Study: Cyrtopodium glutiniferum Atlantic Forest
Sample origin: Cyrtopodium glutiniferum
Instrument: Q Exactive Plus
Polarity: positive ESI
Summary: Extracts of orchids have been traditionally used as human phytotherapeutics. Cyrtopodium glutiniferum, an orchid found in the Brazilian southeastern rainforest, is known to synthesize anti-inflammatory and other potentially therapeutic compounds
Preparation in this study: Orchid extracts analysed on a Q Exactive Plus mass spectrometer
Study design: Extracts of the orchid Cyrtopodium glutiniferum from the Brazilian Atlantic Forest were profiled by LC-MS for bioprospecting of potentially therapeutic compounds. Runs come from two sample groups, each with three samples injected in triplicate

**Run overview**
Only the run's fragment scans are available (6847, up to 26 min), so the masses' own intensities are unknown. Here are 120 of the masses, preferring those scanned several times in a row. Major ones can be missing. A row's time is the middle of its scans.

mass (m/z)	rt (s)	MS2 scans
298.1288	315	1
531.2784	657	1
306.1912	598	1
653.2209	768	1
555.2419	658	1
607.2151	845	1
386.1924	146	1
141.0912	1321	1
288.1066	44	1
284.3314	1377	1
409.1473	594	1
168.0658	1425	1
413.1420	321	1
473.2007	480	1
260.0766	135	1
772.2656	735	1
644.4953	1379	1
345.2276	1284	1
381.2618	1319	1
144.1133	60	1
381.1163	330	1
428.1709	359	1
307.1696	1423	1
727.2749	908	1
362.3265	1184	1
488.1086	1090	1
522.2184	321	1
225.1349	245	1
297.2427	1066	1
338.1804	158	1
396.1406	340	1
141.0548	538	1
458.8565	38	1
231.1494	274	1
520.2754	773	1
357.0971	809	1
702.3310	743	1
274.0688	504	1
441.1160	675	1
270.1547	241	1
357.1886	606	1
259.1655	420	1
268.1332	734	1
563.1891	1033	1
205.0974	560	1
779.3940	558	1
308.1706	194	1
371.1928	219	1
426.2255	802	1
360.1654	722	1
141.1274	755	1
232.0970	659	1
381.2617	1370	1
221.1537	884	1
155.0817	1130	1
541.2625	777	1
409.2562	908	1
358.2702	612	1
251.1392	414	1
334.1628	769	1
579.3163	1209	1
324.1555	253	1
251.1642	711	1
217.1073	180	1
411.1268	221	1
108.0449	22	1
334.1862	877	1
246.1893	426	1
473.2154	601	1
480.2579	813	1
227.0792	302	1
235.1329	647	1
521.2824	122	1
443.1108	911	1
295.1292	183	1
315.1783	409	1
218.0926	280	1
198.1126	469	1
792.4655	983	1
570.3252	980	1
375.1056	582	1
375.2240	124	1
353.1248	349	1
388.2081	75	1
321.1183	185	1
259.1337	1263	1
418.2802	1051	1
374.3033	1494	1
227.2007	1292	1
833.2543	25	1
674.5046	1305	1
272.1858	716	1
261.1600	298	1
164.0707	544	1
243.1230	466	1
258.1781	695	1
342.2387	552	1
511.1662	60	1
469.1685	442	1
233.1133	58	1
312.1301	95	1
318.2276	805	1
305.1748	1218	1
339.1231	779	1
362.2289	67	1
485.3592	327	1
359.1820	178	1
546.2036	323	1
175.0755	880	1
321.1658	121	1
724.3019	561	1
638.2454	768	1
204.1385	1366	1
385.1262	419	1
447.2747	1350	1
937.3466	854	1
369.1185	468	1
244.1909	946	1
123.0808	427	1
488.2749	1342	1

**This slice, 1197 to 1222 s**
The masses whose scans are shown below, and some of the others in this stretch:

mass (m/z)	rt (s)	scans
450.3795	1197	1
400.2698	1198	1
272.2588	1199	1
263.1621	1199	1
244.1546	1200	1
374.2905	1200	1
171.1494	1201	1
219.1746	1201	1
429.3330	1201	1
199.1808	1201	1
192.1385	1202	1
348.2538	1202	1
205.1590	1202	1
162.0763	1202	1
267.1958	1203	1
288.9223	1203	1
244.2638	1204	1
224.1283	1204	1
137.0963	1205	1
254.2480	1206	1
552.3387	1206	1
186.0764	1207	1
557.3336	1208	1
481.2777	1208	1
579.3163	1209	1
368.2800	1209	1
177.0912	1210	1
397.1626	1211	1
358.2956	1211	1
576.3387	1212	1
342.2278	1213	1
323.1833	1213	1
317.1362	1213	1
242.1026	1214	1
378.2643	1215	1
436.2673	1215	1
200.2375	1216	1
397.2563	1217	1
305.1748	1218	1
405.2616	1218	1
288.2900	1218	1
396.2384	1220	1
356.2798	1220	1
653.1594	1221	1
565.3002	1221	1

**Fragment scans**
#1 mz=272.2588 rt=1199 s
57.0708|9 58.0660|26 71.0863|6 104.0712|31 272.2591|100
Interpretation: C16H34NO2+; most likely C16H33NO2 as [M+H]+. No structure assigned. Estimated probability 0.90. Class: Carboxylic acids and derivatives.
Assigned peaks:
- 272.2591 C16H34NO2+ precursor
- 104.0712 C4H10NO2+
- 71.0863 C5H11+
- 58.0660 C3H8N+
- 57.0708 C4H9+
Ranked candidates for C16H33NO2 [M+H]+:
- 2-(Dodecyldimethylammonio)acetate, CCCCCCCCCCCC[N+](C)(C)CC(=O)[O-] 61%
- none of these 39%

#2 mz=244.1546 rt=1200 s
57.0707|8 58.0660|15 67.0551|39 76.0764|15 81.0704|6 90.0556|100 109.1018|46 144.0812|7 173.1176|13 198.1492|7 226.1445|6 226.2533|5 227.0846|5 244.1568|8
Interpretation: The ion is C12H22NO4+. Estimated probability 1.00. Class: Carboxylic acids and derivatives.
Assigned peaks:
- 244.1568 C12H22NO4+ precursor
- 226.1445 C12H20NO3+
- 198.1492 C11H20NO2+
- 173.1176 C9H17O3+
- 144.0812 C10H10N+
- 109.1018 C8H13+
- 90.0556 C3H8NO2+
- 81.0704 C6H9+
- 76.0764 C3H10NO+
- 67.0551 C5H7+
- 58.0660 C3H8N+
- 57.0707 C4H9+

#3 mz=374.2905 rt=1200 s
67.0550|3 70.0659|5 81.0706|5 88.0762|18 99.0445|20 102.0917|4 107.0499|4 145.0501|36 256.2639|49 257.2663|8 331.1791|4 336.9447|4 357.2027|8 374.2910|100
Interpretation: Tentative composition C20H40NO5+. Estimated probability 0.64.
Assigned peaks:
- 374.2910 C20H40NO5+ precursor
- 256.2639 C16H34NO+
- 145.0501 C6H9O4+
- 107.0499 C7H7O+
- 102.0917 C5H12NO+
- 99.0445 C5H7O2+
- 88.0762 C4H10NO+
- 81.0706 C6H9+
- 70.0659 C4H8N+
- 67.0550 C5H7+
Ranked candidates for C20H39NO5 [M+H]+:
- CCCCCCCCCCCCN(CCO)CCOC(=O)CCC(=O)O (in silico) 13%
- none of these 87%

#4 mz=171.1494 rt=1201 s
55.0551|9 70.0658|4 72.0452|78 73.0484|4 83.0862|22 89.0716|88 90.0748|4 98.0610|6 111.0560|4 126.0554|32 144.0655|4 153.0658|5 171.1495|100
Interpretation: C9H19N2O+; most likely C9H18N2O as [M+H]+. No structure assigned. Estimated probability 0.95.
Assigned peaks:
- 171.1495 C9H19N2O+ precursor
- 98.0610 C5H8NO+
- 89.0716 C3H9N2O+
- 83.0862 C6H11+
- 72.0452 C3H6NO+
- 70.0658 C4H8N+
- 55.0551 C4H7+
Ranked candidates for C9H18N2O [M+H]+:
- 3-Cyclohexyl-1,1-dimethylurea, CN(C)C(=O)NC1CCCCC1 20%
- none of these 80%

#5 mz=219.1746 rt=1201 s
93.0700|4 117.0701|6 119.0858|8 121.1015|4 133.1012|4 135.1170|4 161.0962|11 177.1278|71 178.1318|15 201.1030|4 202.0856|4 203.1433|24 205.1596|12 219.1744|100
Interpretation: The ion is C15H23O+. Estimated probability 1.00.
Assigned peaks:
- 219.1744 C15H23O+ precursor
- 205.1596 C14H21O+
- 203.1433 C14H19O+
- 177.1278 C12H17O+
- 161.0962 C11H13O+
- 135.1170 C10H15+
- 133.1012 C10H13+
- 121.1015 C9H13+
- 119.0858 C9H11+
- 117.0701 C9H9+
- 93.0700 C7H9+
Ranked candidates for C15H24O2 [M+H-H2O]+:
- 3,5-Di-tert-butyl-4-hydroxybenzyl alcohol, CC(C)(C)c1cc(CO)cc(C(C)(C)C)c1O 14%
- none of these 86%

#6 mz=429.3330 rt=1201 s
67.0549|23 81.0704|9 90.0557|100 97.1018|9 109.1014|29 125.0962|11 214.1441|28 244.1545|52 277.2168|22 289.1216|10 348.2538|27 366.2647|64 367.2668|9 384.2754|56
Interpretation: Tentative composition C23H45N2O5+. Estimated probability 0.53.
Assigned peaks:
- 384.2754 C21H38NO5+
- 366.2647 C21H36NO4+
- 348.2538 C21H34NO3+
- 244.1545 C12H22NO4+
- 214.1441 C11H20NO3+
- 125.0962 C8H13O+
- 109.1014 C8H13+
- 97.1018 C7H13+
- 90.0557 C3H8NO2+
- 81.0704 C6H9+
- 67.0549 C5H7+

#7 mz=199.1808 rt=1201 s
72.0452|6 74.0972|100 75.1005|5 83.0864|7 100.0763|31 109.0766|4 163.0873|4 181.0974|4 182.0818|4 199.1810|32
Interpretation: C11H23N2O+; most likely C11H22N2O as [M+H]+. No structure assigned. Estimated probability 0.98. Class: Organic carbonic acids and derivatives.
Assigned peaks:
- 199.1810 C11H23N2O+ precursor
- 109.0766 C6H9N2+
- 100.0763 C5H10NO+
- 83.0864 C6H11+
- 74.0972 C4H12N+
- 72.0452 C3H6NO+
Ranked candidates for C11H22N2O [M+H]+:
- 3-cyclohexyl-1,1-diethylurea, CCN(CC)C(=O)NC1CCCCC1 17%
- 3-(cyclopentylmethyl)-1,1-diethylurea, CCN(CC)C(=O)NCC1CCCC1 5%
- none of these 78%

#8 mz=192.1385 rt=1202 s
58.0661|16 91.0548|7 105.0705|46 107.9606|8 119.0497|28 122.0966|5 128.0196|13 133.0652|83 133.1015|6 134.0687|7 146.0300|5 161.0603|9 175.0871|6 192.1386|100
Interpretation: The ion is C12H18NO+. Estimated probability 0.99.
Assigned peaks:
- 192.1386 C12H18NO+ precursor
- 133.1015 C10H13+
- 133.0652 C9H9O+
- 122.0966 C8H12N+
- 119.0497 C8H7O+
- 105.0705 C8H9+
- 91.0548 C7H7+
- 58.0661 C3H8N+

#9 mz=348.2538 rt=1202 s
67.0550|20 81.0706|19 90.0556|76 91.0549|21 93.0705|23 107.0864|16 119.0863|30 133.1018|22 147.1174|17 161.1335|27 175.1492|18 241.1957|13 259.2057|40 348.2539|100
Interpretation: The ion is C21H34NO3+. Estimated probability 1.00. Class: Carboxylic acids and derivatives.
Assigned peaks:
- 348.2539 C21H34NO3+ precursor
- 241.1957 C18H25+
- 175.1492 C13H19+
- 161.1335 C12H17+
- 147.1174 C11H15+
- 133.1018 C10H13+
- 119.0863 C9H11+
- 107.0864 C8H11+
- 93.0705 C7H9+
- 91.0549 C7H7+
- 90.0556 C3H8NO2+
- 81.0706 C6H9+
- 67.0550 C5H7+

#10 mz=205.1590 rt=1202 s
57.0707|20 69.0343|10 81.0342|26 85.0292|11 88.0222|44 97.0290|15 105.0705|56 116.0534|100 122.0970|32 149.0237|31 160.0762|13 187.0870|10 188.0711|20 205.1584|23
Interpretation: Tentative composition C14H21O+. Much of the strong signal is not assigned to this ion.

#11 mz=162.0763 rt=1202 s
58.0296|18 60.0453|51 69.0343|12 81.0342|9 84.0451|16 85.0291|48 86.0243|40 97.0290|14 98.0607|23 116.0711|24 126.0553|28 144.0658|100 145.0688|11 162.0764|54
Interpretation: The ion is C6H12NO4+. Estimated probability 1.00.
Assigned peaks:
- 162.0764 C6H12NO4+ precursor
- 144.0658 C6H10NO3+
- 126.0553 C6H8NO2+
- 116.0711 C5H10NO2+
- 98.0607 C5H8NO+
- 97.0290 C5H5O2+
- 86.0243 C3H4NO2+
- 85.0291 C4H5O2+
- 84.0451 C4H6NO+
- 81.0342 C5H5O+
- 69.0343 C4H5O+
- 60.0453 C2H6NO+
- 58.0296 C2H4NO+
Ranked candidates:
- 2-amino-3,4,5,6-tetrahydroxyhexanal, NC(C=O)C(O)C(O)C(O)CO as [M+H-H2O]+ 11%
- Glucosamine, NC1C(O)OC(CO)C(O)C1O as [M+H-H2O]+ 5%
- 3-amino-2,3-dideoxy-scyllo-inosose, NC1CC(=O)C(O)C(O)C1O as [M+H]+ 3%
- none of these 81%

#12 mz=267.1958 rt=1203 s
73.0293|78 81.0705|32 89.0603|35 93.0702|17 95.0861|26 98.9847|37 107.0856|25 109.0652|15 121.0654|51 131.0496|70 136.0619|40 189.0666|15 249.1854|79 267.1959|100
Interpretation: The ion is C16H27O3+. Estimated probability 1.00.
Assigned peaks:
- 267.1959 C16H27O3+ precursor
- 249.1854 C16H25O2+
- 131.0496 C9H7O+
- 121.0654 C8H9O+
- 109.0652 C7H9O+
- 107.0856 C8H11+
- 95.0861 C7H11+
- 93.0702 C7H9+
- 81.0705 C6H9+
- 73.0293 C3H5O2+

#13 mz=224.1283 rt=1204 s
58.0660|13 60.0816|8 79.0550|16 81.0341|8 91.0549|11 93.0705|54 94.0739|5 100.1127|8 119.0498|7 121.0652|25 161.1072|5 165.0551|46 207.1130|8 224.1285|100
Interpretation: The ion is C12H18NO3+. Estimated probability 1.00.
Assigned peaks:
- 224.1285 C12H18NO3+ precursor
- 165.0551 C9H9O3+
- 121.0652 C8H9O+
- 119.0498 C8H7O+
- 100.1127 C6H14N+
- 93.0705 C7H9+
- 91.0549 C7H7+
- 81.0341 C5H5O+
- 79.0550 C6H7+
- 60.0816 C3H10N+
- 58.0660 C3H8N+
Ranked candidates for C12H18NO3 [M]+:
- tyrosine betaine, C[N+](C)(C)C(Cc1ccc(O)cc1)C(=O)O 10%
- C[N+](C)(C)CC(OC(=O)O)c1ccccc1 (in silico) 5%
- none of these 85%

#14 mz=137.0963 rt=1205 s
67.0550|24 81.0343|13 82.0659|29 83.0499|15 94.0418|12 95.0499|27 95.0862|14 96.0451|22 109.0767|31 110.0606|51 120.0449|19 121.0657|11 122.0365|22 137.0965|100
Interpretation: Tentative composition C9H13O+.

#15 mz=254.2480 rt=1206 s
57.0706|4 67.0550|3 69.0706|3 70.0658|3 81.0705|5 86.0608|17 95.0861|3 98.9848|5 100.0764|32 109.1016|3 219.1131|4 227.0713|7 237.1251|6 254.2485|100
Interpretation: The ion is C16H32NO+. Estimated probability 0.94.
Assigned peaks:
- 254.2485 C16H32NO+ precursor
- 109.1016 C8H13+
- 100.0764 C5H10NO+
- 95.0861 C7H11+
- 86.0608 C4H8NO+
- 81.0705 C6H9+
- 70.0658 C4H8N+
- 69.0706 C5H9+
- 67.0550 C5H7+
- 57.0706 C4H9+

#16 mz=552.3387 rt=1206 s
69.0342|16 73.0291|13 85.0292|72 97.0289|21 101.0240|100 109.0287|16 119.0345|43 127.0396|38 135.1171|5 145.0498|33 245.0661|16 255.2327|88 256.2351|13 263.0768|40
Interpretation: C26H50NO11+; most likely C26H46O11 as [M+NH4]+. No structure assigned. Estimated probability 0.99.
Assigned peaks:
- 263.0768 C10H15O8+
- 255.2327 C16H31O2+
- 245.0661 C10H13O7+
- 145.0498 C6H9O4+
- 135.1171 C10H15+
- 127.0396 C6H7O3+
- 119.0345 C4H7O4+
- 109.0287 C6H5O2+
- 101.0240 C4H5O3+
- 97.0289 C5H5O2+
- 85.0292 C4H5O2+
- 73.0291 C3H5O2+
- 69.0342 C4H5O+

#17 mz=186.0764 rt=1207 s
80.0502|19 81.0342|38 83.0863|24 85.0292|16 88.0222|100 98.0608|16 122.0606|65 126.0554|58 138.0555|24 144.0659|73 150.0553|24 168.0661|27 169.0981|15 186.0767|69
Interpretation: The ion is C8H12NO4+. Estimated probability 1.00.
Assigned peaks:
- 186.0767 C8H12NO4+ precursor
- 168.0661 C8H10NO3+
- 150.0553 C8H8NO2+
- 144.0659 C6H10NO3+
- 138.0555 C7H8NO2+
- 126.0554 C6H8NO2+
- 122.0606 C7H8NO+
- 98.0608 C5H8NO+
- 85.0292 C4H5O2+
- 83.0863 C6H11+
- 81.0342 C5H5O+
- 80.0502 C5H6N+
Ranked candidates:
- N-Acetyl-D-Mannosamine, CC(=O)NC(C=O)C(O)C(O)C(O)CO as [M+H-2H2O]+ 22%
- 2-Acetamidoglucal, CC(=O)NC1=COC(CO)C(O)C1O as [M+H-H2O]+ 6%
- CC(=O)NC1C2OCC(O2)C(O)C1O as [M+H-H2O]+ 4%
- none of these 68%

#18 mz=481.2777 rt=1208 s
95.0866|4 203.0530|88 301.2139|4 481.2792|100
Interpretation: C24H42NaO8+; most likely C24H42O8 as [M+Na]+. No structure assigned. Estimated probability 0.93.
Assigned peaks:
- 481.2792 C24H42NaO8+ precursor
- 203.0530 C6H12NaO6+
- 95.0866 C7H11+

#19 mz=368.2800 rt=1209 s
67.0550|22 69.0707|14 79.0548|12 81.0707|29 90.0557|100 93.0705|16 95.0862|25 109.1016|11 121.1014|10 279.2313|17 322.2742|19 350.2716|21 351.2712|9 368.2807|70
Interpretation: The ion is C21H38NO4+. Estimated probability 1.00. Class: Carboxylic acids and derivatives.
Assigned peaks:
- 368.2807 C21H38NO4+ precursor
- 121.1014 C9H13+
- 109.1016 C8H13+
- 95.0862 C7H11+
- 93.0705 C7H9+
- 90.0557 C3H8NO2+
- 81.0707 C6H9+
- 79.0548 C6H7+
- 69.0707 C5H9+
- 67.0550 C5H7+

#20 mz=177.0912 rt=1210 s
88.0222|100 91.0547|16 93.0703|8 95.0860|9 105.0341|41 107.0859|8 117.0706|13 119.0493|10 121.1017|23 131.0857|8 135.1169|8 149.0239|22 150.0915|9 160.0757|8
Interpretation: The ion is C11H13O2+.

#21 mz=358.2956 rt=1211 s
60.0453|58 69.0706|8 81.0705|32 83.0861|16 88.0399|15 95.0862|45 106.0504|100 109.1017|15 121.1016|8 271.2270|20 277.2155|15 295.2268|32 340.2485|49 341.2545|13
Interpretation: The ion is C20H40NO4+. Estimated probability 1.00. Class: Carboxylic acids and derivatives.
Assigned peaks:
- 271.2270 C16H31O3+
- 121.1016 C9H13+
- 109.1017 C8H13+
- 106.0504 C3H8NO3+
- 95.0862 C7H11+
- 88.0399 C3H6NO2+
- 83.0861 C6H11+
- 81.0705 C6H9+
- 69.0706 C5H9+
- 60.0453 C2H6NO+

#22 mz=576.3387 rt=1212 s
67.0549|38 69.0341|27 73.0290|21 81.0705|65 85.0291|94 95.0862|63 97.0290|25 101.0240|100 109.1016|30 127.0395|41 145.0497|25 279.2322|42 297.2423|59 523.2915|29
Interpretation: C28H50NO11+; most likely C28H46O11 as [M+NH4]+. No structure assigned. Estimated probability 0.96.
Assigned peaks:
- 523.2915 C28H43O9+
- 279.2322 C18H31O2+
- 145.0497 C6H9O4+
- 127.0395 C6H7O3+
- 109.1016 C8H13+
- 101.0240 C4H5O3+
- 97.0290 C5H5O2+
- 95.0862 C7H11+
- 85.0291 C4H5O2+
- 81.0705 C6H9+
- 73.0290 C3H5O2+
- 69.0341 C4H5O+
- 67.0549 C5H7+

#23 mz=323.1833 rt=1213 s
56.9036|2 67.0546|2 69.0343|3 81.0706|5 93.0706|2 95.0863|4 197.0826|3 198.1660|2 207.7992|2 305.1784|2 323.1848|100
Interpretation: The ion is C16H28NaO5+. Another ion of the same compound would help confirm this. Estimated probability 0.94.
Assigned peaks:
- 323.1848 C16H28NaO5+ precursor
- 197.0826 C10H13O4+
- 95.0863 C7H11+
- 93.0706 C7H9+
- 81.0706 C6H9+
- 69.0343 C4H5O+
- 67.0546 C5H7+

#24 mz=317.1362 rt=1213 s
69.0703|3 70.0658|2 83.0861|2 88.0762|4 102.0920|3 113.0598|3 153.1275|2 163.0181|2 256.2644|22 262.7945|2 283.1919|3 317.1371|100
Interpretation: By mass alone: 113.0598 C6H9O2+, 102.0920 C5H12NO+, 88.0762 C4H10NO+, 83.0861 C6H11+, 70.0658 C4H8N+, 69.0703 C5H9+. No confident formula. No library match.

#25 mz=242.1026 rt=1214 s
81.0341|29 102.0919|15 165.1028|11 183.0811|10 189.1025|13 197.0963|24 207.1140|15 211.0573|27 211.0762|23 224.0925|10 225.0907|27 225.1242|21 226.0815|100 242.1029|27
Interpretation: By mass alone: 165.1028 C9H13N2O+, 102.0919 C5H12NO+, 81.0341 C5H5O+. No confident formula. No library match.

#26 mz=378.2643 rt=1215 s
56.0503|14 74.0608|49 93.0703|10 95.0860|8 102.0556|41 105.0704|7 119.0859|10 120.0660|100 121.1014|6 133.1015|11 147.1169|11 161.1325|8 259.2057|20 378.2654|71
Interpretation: Level 3: related to FA 20:4 amide of threonine, with -C2H4 (-28.0313 Da). Likely C22H35NO4, observed as [M+H]+. Reads as C2H4 fewer (chain two carbons shorter). The formula is firmer than the structure.
Assigned peaks:
- 378.2654 C22H36NO4+ precursor
- 161.1325 C12H17+
- 147.1169 C11H15+
- 133.1015 C10H13+
- 121.1014 C9H13+
- 120.0660 C4H10NO3+
- 119.0859 C9H11+
- 105.0704 C8H9+
- 102.0556 C4H8NO2+
- 95.0860 C7H11+
- 93.0703 C7H9+
- 74.0608 C3H8NO+
- 56.0503 C3H6N+

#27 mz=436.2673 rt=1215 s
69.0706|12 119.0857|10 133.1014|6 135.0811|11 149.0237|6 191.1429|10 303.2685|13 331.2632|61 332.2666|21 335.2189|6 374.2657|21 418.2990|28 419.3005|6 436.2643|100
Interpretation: By mass alone: 149.0237 C8H5O3+, 135.0811 C9H11O+, 133.1014 C10H13+, 119.0857 C9H11+, 69.0706 C5H9+. No confident formula. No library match.

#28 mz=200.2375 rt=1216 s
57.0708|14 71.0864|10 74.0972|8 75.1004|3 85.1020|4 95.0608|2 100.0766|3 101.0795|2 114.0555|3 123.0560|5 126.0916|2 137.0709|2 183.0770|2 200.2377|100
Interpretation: The ion is C13H30N+. Estimated probability 1.00. Class: Organonitrogen compounds.
Assigned peaks:
- 200.2377 C13H30N+ precursor
- 85.1020 C6H13+
- 74.0972 C4H12N+
- 71.0864 C5H11+
- 57.0708 C4H9+

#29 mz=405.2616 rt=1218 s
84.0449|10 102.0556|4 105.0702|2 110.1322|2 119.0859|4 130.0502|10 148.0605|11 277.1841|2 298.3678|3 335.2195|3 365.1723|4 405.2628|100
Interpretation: By mass alone: 130.0502 C5H8NO3+, 119.0859 C9H11+, 105.0702 C8H9+, 102.0556 C4H8NO2+, 84.0449 C4H6NO+. Possible markers: 84.0449 (glutamate or glutamine fragment). No confident formula. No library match.

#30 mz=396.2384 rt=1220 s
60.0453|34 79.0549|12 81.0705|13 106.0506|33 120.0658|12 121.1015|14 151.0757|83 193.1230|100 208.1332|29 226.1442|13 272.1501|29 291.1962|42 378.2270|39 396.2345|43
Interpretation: The ion is C21H34NO6+. Estimated probability 0.99.
Assigned peaks:
- 291.1962 C18H27O3+
- 272.1501 C13H22NO5+
- 226.1442 C12H20NO3+
- 208.1332 C12H18NO2+
- 193.1230 C12H17O2+
- 151.0757 C9H11O2+
- 121.1015 C9H13+
- 120.0658 C4H10NO3+
- 106.0506 C3H8NO3+
- 81.0705 C6H9+
- 79.0549 C6H7+
- 60.0453 C2H6NO+

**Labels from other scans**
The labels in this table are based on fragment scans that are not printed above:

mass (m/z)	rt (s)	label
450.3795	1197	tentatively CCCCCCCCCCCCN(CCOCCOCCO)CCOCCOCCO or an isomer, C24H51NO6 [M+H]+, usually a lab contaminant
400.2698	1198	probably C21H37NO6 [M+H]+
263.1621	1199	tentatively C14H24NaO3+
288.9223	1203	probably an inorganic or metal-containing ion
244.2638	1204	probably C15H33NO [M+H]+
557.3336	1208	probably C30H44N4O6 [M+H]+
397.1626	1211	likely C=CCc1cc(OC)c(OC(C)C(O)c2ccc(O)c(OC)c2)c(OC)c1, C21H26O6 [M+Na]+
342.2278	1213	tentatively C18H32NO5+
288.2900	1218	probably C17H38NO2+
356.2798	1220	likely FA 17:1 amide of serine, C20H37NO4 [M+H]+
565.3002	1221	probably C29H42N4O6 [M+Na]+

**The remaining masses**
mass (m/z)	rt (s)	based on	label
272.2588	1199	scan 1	probably C16H33NO2 [M+H]+
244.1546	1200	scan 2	C12H22NO4+
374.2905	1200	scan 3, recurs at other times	tentatively C20H40NO5+ (perhaps background, or a peak's tail)
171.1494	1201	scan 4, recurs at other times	probably C9H18N2O [M+H]+ (perhaps background, or a peak's tail)
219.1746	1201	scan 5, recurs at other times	C15H23O+ (perhaps background, or a peak's tail)
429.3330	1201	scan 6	tentatively C23H45N2O5+
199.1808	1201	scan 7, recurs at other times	probably C11H22N2O [M+H]+ (perhaps background, or a peak's tail)
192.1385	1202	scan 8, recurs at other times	C12H18NO+ (perhaps background, or a peak's tail)
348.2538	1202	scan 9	C21H34NO3+
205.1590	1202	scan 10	tentatively C14H21O+ (the spectrum may be mixed)
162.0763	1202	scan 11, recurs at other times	C6H12NO4+ (perhaps background, or a peak's tail)
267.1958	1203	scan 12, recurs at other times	C16H27O3+ (perhaps background, or a peak's tail)
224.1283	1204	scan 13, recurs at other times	C12H18NO3+ (perhaps background, or a peak's tail)
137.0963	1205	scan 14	tentatively C9H13O+
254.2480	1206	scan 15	C16H32NO+
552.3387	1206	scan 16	probably C26H46O11 [M+NH4]+
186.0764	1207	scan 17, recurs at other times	C8H12NO4+ (perhaps background, or a peak's tail)
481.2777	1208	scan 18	probably C24H42O8 [M+Na]+
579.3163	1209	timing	probably [M+Na]+ of the molecule that gives 557.3336 (C30H44N4O6)
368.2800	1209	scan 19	C21H38NO4+
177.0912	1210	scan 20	probably C11H13O2+
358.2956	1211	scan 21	C20H40NO4+
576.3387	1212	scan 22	probably C28H46O11 [M+NH4]+
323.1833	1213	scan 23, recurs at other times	probably C16H28NaO5+ (perhaps background, or a peak's tail)
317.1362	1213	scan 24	unknown
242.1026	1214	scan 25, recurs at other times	unknown (perhaps background, or a peak's tail)
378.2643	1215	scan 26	probably C22H35NO4 [M+H]+
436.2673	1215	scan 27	unknown
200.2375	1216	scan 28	C13H30N+
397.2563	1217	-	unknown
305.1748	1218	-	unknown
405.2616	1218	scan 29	unknown
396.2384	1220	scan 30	C21H34NO6+
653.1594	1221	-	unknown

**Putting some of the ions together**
- At 1208 s, 2 masses probably come from one molecule, C30H44N4O6: 557.3336 [M+H]+ and 579.3163 [M+Na]+.